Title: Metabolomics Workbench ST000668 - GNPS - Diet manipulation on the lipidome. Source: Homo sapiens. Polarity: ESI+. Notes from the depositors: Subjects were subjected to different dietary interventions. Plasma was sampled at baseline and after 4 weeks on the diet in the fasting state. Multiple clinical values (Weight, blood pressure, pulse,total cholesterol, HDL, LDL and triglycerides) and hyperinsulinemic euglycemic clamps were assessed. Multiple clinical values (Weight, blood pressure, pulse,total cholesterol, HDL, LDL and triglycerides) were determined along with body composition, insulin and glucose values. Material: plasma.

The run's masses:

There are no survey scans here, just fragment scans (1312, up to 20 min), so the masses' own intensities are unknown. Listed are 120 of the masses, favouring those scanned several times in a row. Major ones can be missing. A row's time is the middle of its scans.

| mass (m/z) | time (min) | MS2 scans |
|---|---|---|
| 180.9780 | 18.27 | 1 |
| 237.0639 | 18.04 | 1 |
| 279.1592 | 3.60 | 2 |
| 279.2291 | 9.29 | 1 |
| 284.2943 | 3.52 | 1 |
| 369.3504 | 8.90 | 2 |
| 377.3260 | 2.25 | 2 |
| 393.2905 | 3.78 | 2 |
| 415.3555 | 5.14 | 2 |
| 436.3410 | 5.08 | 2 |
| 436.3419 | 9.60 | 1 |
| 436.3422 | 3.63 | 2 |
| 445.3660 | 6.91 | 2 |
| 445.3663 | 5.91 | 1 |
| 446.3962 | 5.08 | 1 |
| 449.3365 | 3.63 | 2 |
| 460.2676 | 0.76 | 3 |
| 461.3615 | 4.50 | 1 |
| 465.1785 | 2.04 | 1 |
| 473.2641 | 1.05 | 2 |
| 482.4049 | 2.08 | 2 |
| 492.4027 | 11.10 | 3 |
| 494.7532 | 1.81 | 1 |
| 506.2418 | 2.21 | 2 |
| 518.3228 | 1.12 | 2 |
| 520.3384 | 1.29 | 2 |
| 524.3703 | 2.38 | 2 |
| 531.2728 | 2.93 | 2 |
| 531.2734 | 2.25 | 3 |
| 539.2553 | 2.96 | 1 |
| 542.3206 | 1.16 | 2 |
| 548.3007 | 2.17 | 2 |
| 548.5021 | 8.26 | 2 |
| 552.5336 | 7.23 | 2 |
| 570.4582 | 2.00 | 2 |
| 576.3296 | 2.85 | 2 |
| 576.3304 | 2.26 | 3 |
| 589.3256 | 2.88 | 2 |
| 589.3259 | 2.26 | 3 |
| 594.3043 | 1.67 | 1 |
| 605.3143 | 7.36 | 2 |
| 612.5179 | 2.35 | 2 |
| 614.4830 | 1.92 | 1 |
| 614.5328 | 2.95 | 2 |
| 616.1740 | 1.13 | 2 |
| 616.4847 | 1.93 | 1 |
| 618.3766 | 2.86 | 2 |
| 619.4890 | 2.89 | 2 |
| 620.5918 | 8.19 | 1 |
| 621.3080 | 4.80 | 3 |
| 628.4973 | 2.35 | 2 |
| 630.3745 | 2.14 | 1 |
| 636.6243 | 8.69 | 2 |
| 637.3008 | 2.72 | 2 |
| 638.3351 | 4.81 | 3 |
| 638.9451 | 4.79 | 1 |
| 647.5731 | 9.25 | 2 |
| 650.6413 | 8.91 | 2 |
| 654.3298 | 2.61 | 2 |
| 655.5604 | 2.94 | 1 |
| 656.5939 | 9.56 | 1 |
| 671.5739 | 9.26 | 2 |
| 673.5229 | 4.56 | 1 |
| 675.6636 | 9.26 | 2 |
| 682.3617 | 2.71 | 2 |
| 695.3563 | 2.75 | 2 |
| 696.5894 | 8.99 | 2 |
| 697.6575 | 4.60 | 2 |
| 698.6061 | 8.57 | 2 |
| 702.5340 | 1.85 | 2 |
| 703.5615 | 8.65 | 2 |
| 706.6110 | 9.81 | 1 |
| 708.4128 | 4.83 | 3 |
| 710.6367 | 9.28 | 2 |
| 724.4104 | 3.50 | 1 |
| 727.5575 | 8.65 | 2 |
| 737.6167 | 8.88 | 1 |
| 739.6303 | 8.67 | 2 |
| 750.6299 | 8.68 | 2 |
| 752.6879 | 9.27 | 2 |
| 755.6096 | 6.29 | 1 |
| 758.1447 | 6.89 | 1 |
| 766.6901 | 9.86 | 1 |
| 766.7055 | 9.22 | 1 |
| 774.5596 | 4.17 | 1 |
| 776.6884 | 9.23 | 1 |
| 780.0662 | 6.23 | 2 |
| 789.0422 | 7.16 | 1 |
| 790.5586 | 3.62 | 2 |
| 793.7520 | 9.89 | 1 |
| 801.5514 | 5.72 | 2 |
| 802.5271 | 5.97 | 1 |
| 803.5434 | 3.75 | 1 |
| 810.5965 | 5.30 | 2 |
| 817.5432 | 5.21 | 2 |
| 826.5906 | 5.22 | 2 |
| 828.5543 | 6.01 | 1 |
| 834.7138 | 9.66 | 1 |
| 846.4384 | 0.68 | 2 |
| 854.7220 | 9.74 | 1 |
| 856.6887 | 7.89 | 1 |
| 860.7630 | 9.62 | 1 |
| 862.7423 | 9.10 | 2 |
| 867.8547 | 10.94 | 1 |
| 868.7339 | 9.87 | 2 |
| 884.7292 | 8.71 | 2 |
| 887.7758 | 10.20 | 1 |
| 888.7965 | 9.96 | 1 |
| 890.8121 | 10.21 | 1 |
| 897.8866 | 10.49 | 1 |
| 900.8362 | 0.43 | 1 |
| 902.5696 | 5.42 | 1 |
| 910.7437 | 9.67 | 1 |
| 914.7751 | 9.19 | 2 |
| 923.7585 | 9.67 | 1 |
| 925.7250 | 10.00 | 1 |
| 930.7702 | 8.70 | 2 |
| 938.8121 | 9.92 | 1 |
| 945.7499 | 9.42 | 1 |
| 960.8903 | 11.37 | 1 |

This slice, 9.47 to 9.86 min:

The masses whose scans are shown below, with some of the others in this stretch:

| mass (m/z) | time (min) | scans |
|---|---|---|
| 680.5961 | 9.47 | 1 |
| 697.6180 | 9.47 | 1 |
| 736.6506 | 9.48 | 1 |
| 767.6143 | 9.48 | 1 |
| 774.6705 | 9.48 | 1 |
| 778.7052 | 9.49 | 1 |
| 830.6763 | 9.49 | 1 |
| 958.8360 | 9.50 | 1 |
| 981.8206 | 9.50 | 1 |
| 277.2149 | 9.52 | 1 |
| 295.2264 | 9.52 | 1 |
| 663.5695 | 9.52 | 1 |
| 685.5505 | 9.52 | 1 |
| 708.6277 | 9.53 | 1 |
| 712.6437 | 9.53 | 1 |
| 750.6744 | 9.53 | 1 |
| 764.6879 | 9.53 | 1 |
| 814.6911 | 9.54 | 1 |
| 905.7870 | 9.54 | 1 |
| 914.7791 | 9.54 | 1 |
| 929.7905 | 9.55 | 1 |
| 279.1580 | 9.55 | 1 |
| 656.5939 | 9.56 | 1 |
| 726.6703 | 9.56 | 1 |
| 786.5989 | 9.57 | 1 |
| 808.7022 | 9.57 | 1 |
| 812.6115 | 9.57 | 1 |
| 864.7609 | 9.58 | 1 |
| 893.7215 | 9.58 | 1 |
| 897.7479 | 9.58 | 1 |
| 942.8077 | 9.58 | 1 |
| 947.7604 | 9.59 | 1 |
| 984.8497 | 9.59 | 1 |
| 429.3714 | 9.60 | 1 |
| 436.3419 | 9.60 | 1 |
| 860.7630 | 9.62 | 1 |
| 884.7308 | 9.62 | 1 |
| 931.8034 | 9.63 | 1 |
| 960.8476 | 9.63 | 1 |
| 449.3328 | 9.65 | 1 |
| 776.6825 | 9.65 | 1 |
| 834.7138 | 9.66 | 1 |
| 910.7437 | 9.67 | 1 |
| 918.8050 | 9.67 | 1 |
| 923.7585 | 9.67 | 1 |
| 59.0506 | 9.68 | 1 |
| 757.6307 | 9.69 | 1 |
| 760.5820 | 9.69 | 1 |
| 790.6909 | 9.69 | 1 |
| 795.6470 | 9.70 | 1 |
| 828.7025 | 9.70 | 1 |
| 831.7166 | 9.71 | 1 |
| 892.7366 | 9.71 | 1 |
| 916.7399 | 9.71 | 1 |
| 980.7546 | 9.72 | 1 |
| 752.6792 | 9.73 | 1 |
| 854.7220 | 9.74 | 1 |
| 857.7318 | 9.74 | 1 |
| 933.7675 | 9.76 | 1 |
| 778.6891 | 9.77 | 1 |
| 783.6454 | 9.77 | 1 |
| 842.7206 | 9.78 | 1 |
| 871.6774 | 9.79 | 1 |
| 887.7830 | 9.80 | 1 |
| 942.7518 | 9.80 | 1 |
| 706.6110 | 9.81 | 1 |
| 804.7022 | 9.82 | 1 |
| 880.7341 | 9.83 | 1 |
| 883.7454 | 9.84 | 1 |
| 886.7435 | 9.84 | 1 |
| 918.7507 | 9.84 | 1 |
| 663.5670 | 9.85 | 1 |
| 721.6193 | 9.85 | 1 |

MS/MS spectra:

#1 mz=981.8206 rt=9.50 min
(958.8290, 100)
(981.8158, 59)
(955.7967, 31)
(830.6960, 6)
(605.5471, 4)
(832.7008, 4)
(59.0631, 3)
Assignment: Best ion formula, uncertain: C61H109N2O7+. This ion alone may not settle the call. Much of the strong signal is not assigned to this ion.

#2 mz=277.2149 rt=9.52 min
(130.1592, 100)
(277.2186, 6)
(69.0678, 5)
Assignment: Best ion formula, uncertain: C18H29O2+. This ion alone may not settle the call. Much of the strong signal is not assigned to this ion.

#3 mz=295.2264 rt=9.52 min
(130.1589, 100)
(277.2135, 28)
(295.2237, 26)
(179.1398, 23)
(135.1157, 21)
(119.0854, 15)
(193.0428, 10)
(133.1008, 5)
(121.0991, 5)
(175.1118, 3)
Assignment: Ion C18H31O3+, likely [M+H]+ of C18H30O3; structure open. Much of the strong signal is not assigned to this ion.

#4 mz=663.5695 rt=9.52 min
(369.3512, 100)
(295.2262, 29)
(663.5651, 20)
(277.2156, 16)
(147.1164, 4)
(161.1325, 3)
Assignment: Ion C45H75O3+, likely [M+H]+ of C45H74O3; structure open. Likely class: Steroids and steroid derivatives.
Peak assignments:
- 663.5651: C45H75O3+ precursor
- 369.3512: C27H45+
- 295.2262: C18H31O3+
- 277.2156: C18H29O2+
- 147.1164: C11H15+
Chance of each structure for C45H74O3 [M+H]+:
- CCCCCc1oc(CCCCCCC(=O)OC2CCC3(C)C(=CCC4C3CCC3(C)C(C(C)CCCC(C)C)CCC43)C2)c(C)c1C (14%)
- not listed (86%)

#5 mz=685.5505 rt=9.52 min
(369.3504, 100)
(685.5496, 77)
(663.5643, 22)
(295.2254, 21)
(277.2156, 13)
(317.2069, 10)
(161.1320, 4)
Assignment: Comes out with scan 4, and together they fit one molecule, C45H74O3, as [M+H]+ there and [M+Na]+ here. That would make the ion C45H74NaO3+.
Peak assignments:
- 685.5496: C45H74NaO3+ precursor
- 317.2069: C18H30NaO3+

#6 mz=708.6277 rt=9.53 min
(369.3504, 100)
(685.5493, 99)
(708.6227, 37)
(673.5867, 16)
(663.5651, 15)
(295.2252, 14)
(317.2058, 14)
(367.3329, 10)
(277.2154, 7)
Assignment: Ion C47H82NO3+, likely [M+NH4]+ of C47H78O3; structure open.

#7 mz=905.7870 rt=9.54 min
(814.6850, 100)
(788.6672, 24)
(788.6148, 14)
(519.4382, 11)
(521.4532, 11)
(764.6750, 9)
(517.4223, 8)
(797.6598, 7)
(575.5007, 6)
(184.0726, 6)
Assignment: Best ion formula, uncertain: C55H105N2O7+. This ion alone may not settle the call.

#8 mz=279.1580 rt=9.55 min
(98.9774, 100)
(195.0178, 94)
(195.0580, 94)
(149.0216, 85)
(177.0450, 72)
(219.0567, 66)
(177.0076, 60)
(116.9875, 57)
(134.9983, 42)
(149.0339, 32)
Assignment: Ion formula C16H23O4+; adduct and structure open. Much of the strong signal is not assigned to this ion.

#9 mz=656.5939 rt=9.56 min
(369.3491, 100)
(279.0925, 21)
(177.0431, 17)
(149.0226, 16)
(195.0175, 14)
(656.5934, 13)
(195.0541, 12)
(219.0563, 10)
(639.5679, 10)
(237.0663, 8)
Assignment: Best ion formula, uncertain: C43H78NO3+. A better scan would help confirm this.
Peak assignments:
- 656.5934: C43H78NO3+ precursor
- 639.5679: C43H75O3+ (loss of NH3)
- 369.3491: C27H45+
- 149.0226: C8H5O3+

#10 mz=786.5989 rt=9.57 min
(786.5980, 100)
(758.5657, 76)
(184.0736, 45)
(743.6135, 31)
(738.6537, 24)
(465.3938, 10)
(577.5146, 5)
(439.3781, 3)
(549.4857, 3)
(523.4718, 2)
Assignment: Level 3: PC 36:2 | C44H84NO8P | [M+H]+.
Peak assignments:
- 786.5980: C44H85NO8P+ precursor
- 758.5657: C42H81NO8P+ (loss of C2H4)
- 465.3938: C29H53O4+
- 439.3781: C27H51O4+
- 184.0736: C5H15NO4P+

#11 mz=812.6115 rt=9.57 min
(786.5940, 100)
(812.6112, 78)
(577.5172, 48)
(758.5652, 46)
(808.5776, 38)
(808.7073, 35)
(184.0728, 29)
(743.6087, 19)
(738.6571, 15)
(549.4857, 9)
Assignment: Best ion formula, uncertain: C46H87NO8P+. A better scan would help confirm this.

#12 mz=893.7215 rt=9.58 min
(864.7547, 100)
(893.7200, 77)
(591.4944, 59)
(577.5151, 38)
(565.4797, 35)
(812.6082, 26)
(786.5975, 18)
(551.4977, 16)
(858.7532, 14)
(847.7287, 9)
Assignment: Best ion formula, uncertain: C55H98NaO7+. This ion alone may not settle the call.

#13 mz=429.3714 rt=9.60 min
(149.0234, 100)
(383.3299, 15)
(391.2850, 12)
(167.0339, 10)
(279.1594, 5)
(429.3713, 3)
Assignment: Best ion formula, uncertain: C29H49O2+. A better scan would help confirm this. Much of the strong signal is not assigned to this ion.

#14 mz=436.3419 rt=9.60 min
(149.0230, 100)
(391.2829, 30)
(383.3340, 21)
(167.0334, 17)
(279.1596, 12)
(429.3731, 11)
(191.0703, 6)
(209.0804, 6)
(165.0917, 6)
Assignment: Ion C26H46NO4+, likely [M+NH4]+ of C26H42O4; structure open. Likely class: Benzene and substituted derivatives. A better scan would help confirm this.
Peak assignments:
- 391.2829: C24H39O4+ (loss of C2H7N)
- 279.1596: C16H23O4+
- 209.0804: C11H13O4+
- 191.0703: C11H11O3+
- 167.0334: C8H7O4+
- 165.0917: C10H13O2+
- 149.0230: C8H5O3+

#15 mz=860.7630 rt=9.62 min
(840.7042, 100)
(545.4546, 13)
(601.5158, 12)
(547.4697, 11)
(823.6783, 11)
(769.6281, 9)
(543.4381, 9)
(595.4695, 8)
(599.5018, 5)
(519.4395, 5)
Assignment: Best ion formula, uncertain: C54H102NO6+. A better scan would help confirm this. Much of the strong signal is not assigned to this ion.

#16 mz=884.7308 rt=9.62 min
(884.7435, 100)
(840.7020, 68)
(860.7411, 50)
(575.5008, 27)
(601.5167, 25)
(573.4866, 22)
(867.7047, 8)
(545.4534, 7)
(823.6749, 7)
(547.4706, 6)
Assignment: Ion formula C55H98NO7+; adduct and structure open. Likely class: Glycerolipids. A better scan would help confirm this.
Peak assignments:
- 884.7435: C55H98NO7+ precursor
- 867.7047: C55H95O7+ (loss of NH3)
- 840.7020: C53H94NO6+ (loss of C2H4O)
- 601.5167: C39H69O4+
- 575.5008: C37H67O4+
- 573.4866: C37H65O4+
- 547.4706: C35H63O4+
- 545.4534: C35H61O4+

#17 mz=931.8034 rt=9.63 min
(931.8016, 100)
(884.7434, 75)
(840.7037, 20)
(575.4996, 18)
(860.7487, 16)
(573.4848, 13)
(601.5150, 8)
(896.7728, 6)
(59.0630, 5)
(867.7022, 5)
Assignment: Best ion formula, uncertain: C57H107N2O7+. This ion alone may not settle the call.
Peak assignments:
- 931.8016: C57H107N2O7+ precursor
- 896.7728: C57H102NO6+ (loss of H2O + NH3)
- 884.7434: C56H100O7+•
- 860.7487: C57H98NO4+

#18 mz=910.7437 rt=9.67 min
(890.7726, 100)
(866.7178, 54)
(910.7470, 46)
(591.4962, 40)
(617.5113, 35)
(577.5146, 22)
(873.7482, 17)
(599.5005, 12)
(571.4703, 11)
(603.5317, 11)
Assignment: Best ion formula, uncertain: C57H100NO7+.
Peak assignments:
- 910.7470: C57H100NO7+ precursor
- 866.7178: C55H96NO6+ (loss of C2H4O)
- 617.5113: C39H69O5+
- 603.5317: C39H71O4+
- 599.5005: C39H67O4+
- 591.4962: C37H67O5+
- 571.4703: C37H63O4+

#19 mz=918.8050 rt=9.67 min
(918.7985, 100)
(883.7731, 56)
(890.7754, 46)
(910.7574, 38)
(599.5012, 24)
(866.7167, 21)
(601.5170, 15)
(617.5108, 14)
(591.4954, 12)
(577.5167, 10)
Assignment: Precursor loses C2H4 to 890.7754, H2O + NH3 to 883.7731.

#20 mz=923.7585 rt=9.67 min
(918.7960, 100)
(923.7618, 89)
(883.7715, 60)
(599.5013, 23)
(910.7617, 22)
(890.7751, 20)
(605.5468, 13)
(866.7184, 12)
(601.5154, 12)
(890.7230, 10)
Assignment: Best ion formula, uncertain: C57H104NaO7+. This ion alone may not settle the call.

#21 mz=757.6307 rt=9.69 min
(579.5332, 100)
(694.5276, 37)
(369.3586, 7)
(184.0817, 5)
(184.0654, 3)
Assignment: Best ion formula, uncertain: C46H86NaO6+.

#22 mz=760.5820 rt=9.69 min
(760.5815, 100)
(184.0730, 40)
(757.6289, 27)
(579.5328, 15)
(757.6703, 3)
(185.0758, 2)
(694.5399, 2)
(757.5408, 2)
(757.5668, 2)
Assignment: phosphatidylcholine; PC 34:1; C42H82NO8P; [M+H]+. Sum composition; the individual chains are not resolved.
Peak assignments:
- 760.5815: C42H83NO8P+ precursor
- 694.5399: C37H77NO8P+ (loss of C5H6)
- 579.5328: C37H71O4+
- 184.0730: C5H15NO4P+

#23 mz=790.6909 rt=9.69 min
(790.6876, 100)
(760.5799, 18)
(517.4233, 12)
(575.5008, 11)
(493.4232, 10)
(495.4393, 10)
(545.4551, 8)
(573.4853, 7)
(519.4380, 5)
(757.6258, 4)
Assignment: triacylglycerol; TG 46:3; C49H88O6; [M+NH4]+. Only the total of carbons and double bonds is known.
Peak assignments:
- 790.6876: C49H92NO6+ precursor
- 575.5008: C37H67O4+
- 573.4853: C37H65O4+
- 545.4551: C35H61O4+
- 519.4380: C33H59O4+
- 517.4233: C33H57O4+
- 495.4393: C31H59O4+
- 493.4232: C31H57O4+

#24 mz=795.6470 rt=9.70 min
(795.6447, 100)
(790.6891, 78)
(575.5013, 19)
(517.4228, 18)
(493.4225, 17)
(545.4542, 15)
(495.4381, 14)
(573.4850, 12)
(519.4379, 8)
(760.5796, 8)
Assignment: Elutes with scan 23, and together they fit one molecule, C49H88O6, as [M+NH4]+ there and [M+Na]+ here. So this ion is probably C49H88NaO6+.

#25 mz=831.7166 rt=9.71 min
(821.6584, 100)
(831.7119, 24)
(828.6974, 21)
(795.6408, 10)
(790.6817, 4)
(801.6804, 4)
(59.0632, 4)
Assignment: Best ion formula, uncertain: C51H95N2O6+. This ion alone may not settle the call. Much of the strong signal is not assigned to this ion.

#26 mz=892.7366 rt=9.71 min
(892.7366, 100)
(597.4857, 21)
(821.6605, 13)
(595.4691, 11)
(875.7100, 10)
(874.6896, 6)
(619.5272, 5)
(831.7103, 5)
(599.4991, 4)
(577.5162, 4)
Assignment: Ion formula C57H98NO6+; adduct and structure open.
Peak assignments:
- 892.7366: C57H98NO6+ precursor
- 875.7100: C57H95O6+ (loss of NH3)
- 831.7103: C55H93NO4+•
- 821.6605: C53H89O6+ (loss of C4H9N)
- 619.5272: C39H71O5+
- 597.4857: C39H65O4+
- 595.4691: C39H63O4+
- 577.5162: C37H69O4+

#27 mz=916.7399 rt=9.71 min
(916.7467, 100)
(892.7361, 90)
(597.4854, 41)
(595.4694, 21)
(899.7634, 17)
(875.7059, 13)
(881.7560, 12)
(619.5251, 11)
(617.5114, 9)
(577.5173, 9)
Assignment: Best ion formula, uncertain: C59H98NO6+.

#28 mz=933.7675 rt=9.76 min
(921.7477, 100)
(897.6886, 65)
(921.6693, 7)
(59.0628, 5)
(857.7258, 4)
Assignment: Best ion formula, uncertain: C59H101N2O6+. This ion alone may not settle the call. Much of the strong signal is not assigned to this ion.

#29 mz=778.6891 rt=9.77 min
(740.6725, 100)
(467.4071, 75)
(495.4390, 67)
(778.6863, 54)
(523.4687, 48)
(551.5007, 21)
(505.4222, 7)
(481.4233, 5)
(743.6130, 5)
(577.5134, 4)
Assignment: Ion formula C48H92NO6+; adduct and structure open. Likely class: Glycerolipids.
Peak assignments:
- 778.6863: C48H92NO6+ precursor
- 740.6725: C45H90NO6+ (loss of C3H2)
- 551.5007: C35H67O4+
- 523.4687: C33H63O4+
- 505.4222: C32H57O4+
- 495.4390: C31H59O4+
- 481.4233: C30H57O4+
- 467.4071: C29H55O4+

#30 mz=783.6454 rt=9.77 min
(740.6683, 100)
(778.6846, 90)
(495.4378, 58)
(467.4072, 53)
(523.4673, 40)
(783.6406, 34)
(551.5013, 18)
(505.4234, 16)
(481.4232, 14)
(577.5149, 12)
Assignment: Ion formula C48H88NaO6+; adduct and structure open. Likely class: Glycerolipids. This ion alone may not settle the call.
Peak assignments:
- 783.6406: C48H88NaO6+ precursor
- 577.5149: C35H70NaO4+
- 523.4673: C31H64NaO4+

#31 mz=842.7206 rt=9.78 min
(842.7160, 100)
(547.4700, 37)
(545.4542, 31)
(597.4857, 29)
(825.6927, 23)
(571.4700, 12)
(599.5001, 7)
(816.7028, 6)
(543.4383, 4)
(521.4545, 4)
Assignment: Lipid: TG 50:5 (C53H92O6, [M+NH4]+).
Peak assignments:
- 842.7160: C53H96NO6+ precursor
- 825.6927: C53H93O6+ (loss of NH3)
- 816.7028: C51H94NO6+ (loss of C2H2)
- 599.5001: C39H67O4+
- 597.4857: C39H65O4+
- 571.4700: C37H63O4+
- 547.4700: C35H63O4+
- 545.4542: C35H61O4+
- 543.4383: C35H59O4+
- 521.4545: C33H61O4+

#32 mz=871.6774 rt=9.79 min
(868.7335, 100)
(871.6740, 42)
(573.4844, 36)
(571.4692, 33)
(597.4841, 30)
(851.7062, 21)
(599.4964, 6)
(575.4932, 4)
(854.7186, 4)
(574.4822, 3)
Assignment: Best ion formula, uncertain: C57H91O6+.

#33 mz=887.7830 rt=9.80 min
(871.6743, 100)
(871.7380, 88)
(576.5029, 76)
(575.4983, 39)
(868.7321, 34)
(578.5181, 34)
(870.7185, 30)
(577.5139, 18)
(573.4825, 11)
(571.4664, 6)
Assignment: Best ion formula, uncertain: C56H104NO6+. The selected precursor is its M+1 isotope peak.

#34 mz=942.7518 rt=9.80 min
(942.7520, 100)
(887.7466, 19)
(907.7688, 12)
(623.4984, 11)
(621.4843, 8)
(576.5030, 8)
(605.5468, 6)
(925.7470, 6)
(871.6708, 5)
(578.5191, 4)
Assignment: Ion formula C61H100NO6+; adduct and structure open. Likely class: Glycerolipids.
Peak assignments:
- 942.7520: C61H100NO6+ precursor
- 925.7470: C61H99NO5+•
- 887.7466: C59H99O5+ (loss of C2HNO)
- 871.6708: C56H89NO6+•
- 621.4843: C41H65O4+
- 605.5468: C39H73O4+
- 576.5030: C36H66NO4+

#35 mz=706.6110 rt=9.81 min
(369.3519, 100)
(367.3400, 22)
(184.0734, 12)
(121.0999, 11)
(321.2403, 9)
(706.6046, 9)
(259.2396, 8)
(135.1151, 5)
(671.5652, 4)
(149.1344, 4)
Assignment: [M+NH4]+ of CE 20:4;O, C47H76O3.
Peak assignments:
- 369.3519: C27H45+
- 321.2403: C20H33O3+

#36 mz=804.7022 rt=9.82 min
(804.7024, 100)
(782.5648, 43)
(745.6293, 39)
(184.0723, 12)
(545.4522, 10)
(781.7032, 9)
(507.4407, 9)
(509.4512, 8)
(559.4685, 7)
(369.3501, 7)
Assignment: [M+NH4]+ of TG 47:3, C50H90O6 (rule-based lipid annotation).
Peak assignments:
- 804.7024: C50H94NO6+ precursor
- 745.6293: C47H85O6+ (loss of C3H9N)
- 559.4685: C36H63O4+
- 507.4407: C32H59O4+
- 369.3501: C27H45+

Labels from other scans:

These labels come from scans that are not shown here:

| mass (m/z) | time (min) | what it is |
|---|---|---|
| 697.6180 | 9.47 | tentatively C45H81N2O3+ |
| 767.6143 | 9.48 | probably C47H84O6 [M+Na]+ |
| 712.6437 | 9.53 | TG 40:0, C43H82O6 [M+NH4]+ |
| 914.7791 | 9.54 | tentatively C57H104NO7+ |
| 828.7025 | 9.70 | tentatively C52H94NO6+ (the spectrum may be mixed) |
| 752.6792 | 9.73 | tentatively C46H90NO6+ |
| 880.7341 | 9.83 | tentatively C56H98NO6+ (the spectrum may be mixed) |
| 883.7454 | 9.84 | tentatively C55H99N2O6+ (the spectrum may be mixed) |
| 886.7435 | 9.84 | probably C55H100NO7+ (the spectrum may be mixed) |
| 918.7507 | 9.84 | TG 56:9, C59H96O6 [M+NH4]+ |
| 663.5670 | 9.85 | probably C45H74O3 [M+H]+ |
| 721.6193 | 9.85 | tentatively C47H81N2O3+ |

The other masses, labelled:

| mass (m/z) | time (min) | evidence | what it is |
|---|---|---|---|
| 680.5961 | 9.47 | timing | probably [M+NH4]+ of the molecule that gives 663.5695 (C45H74O3) |
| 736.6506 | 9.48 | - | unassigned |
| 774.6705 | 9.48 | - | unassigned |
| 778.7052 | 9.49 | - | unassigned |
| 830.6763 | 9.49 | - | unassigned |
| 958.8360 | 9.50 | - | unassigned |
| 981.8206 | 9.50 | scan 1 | tentatively C61H109N2O7+ (the spectrum may be mixed) |
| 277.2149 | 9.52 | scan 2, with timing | probably [M+H-H2O]+ of the molecule that gives 295.2264 (C18H30O3) |
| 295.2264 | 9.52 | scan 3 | probably C18H30O3 [M+H]+ (the spectrum may be mixed) |
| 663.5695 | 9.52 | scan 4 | probably C45H74O3 [M+H]+ |
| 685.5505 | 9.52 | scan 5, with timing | probably [M+Na]+ of the molecule that gives 663.5695 (C45H74O3) |
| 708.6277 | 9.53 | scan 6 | probably C47H78O3 [M+NH4]+ |
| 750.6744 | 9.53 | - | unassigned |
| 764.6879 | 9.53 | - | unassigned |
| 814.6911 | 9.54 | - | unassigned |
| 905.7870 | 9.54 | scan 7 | tentatively C55H105N2O7+ |
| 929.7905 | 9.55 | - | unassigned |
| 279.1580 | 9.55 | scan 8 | probably C16H23O4+ (the spectrum may be mixed) |
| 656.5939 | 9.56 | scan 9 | tentatively C43H78NO3+ |
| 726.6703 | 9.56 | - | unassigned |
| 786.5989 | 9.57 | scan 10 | PC 36:2, C44H84NO8P [M+H]+ |
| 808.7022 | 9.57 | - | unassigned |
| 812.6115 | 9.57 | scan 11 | tentatively C46H87NO8P+ |
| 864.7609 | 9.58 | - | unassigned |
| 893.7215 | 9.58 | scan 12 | tentatively C55H98NaO7+ |
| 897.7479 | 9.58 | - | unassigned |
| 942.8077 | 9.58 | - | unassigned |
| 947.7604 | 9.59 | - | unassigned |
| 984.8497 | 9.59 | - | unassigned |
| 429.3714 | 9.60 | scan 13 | tentatively C29H49O2+ (the spectrum may be mixed) |
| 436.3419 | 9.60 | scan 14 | probably C26H42O4 [M+NH4]+ |
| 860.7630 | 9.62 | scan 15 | tentatively C54H102NO6+ (the spectrum may be mixed) |
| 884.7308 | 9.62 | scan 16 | probably C55H98NO7+ |
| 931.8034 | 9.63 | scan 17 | tentatively C57H107N2O7+ |
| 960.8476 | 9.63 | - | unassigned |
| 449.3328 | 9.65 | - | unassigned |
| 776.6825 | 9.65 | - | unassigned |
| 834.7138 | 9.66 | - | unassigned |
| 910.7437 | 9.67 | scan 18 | tentatively C57H100NO7+ |
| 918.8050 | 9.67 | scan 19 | unassigned |
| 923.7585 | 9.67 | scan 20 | tentatively C57H104NaO7+ |
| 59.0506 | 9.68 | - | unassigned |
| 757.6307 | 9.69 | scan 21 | tentatively C46H86NaO6+ |
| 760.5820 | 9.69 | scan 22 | PC 34:1, C42H82NO8P [M+H]+ |
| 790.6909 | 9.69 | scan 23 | TG 46:3, C49H88O6 [M+NH4]+ |
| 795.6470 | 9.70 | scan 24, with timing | probably [M+Na]+ of the molecule that gives 790.6909 (TG 46:3) |
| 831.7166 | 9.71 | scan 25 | tentatively C51H95N2O6+ (the spectrum may be mixed) |
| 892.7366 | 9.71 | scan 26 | C57H98NO6+ |
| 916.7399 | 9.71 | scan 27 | tentatively C59H98NO6+ |
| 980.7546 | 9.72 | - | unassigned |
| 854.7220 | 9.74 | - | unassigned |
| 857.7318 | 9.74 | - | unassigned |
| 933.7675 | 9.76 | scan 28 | tentatively C59H101N2O6+ (the spectrum may be mixed) |
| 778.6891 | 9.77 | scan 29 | C48H92NO6+ |
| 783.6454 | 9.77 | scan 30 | probably C48H88NaO6+ |
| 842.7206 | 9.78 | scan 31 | TG 50:5, C53H92O6 [M+NH4]+ |
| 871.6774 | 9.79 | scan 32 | tentatively C57H91O6+ |
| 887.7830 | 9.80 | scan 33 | perhaps an isotope peak of C56H104NO6+ |
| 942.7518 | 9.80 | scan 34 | C61H100NO6+ |
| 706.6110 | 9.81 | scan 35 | CE 20:4;O, C47H76O3 [M+NH4]+ |
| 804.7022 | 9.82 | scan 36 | TG 47:3, C50H90O6 [M+NH4]+ |

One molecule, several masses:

- At 9.52 min, 2 masses probably come from one molecule, C18H30O3: 295.2264 [M+H]+ and 277.2149 [M+H-H2O]+.
- At 9.52 min, 3 masses probably come from one molecule, C45H74O3: 663.5695 [M+H]+, 685.5505 [M+Na]+ and 680.5961 [M+NH4]+.
- At 9.69 min, 2 masses probably come from one molecule, TG 46:3 (C49H88O6): 790.6909 [M+NH4]+ and 795.6470 [M+Na]+.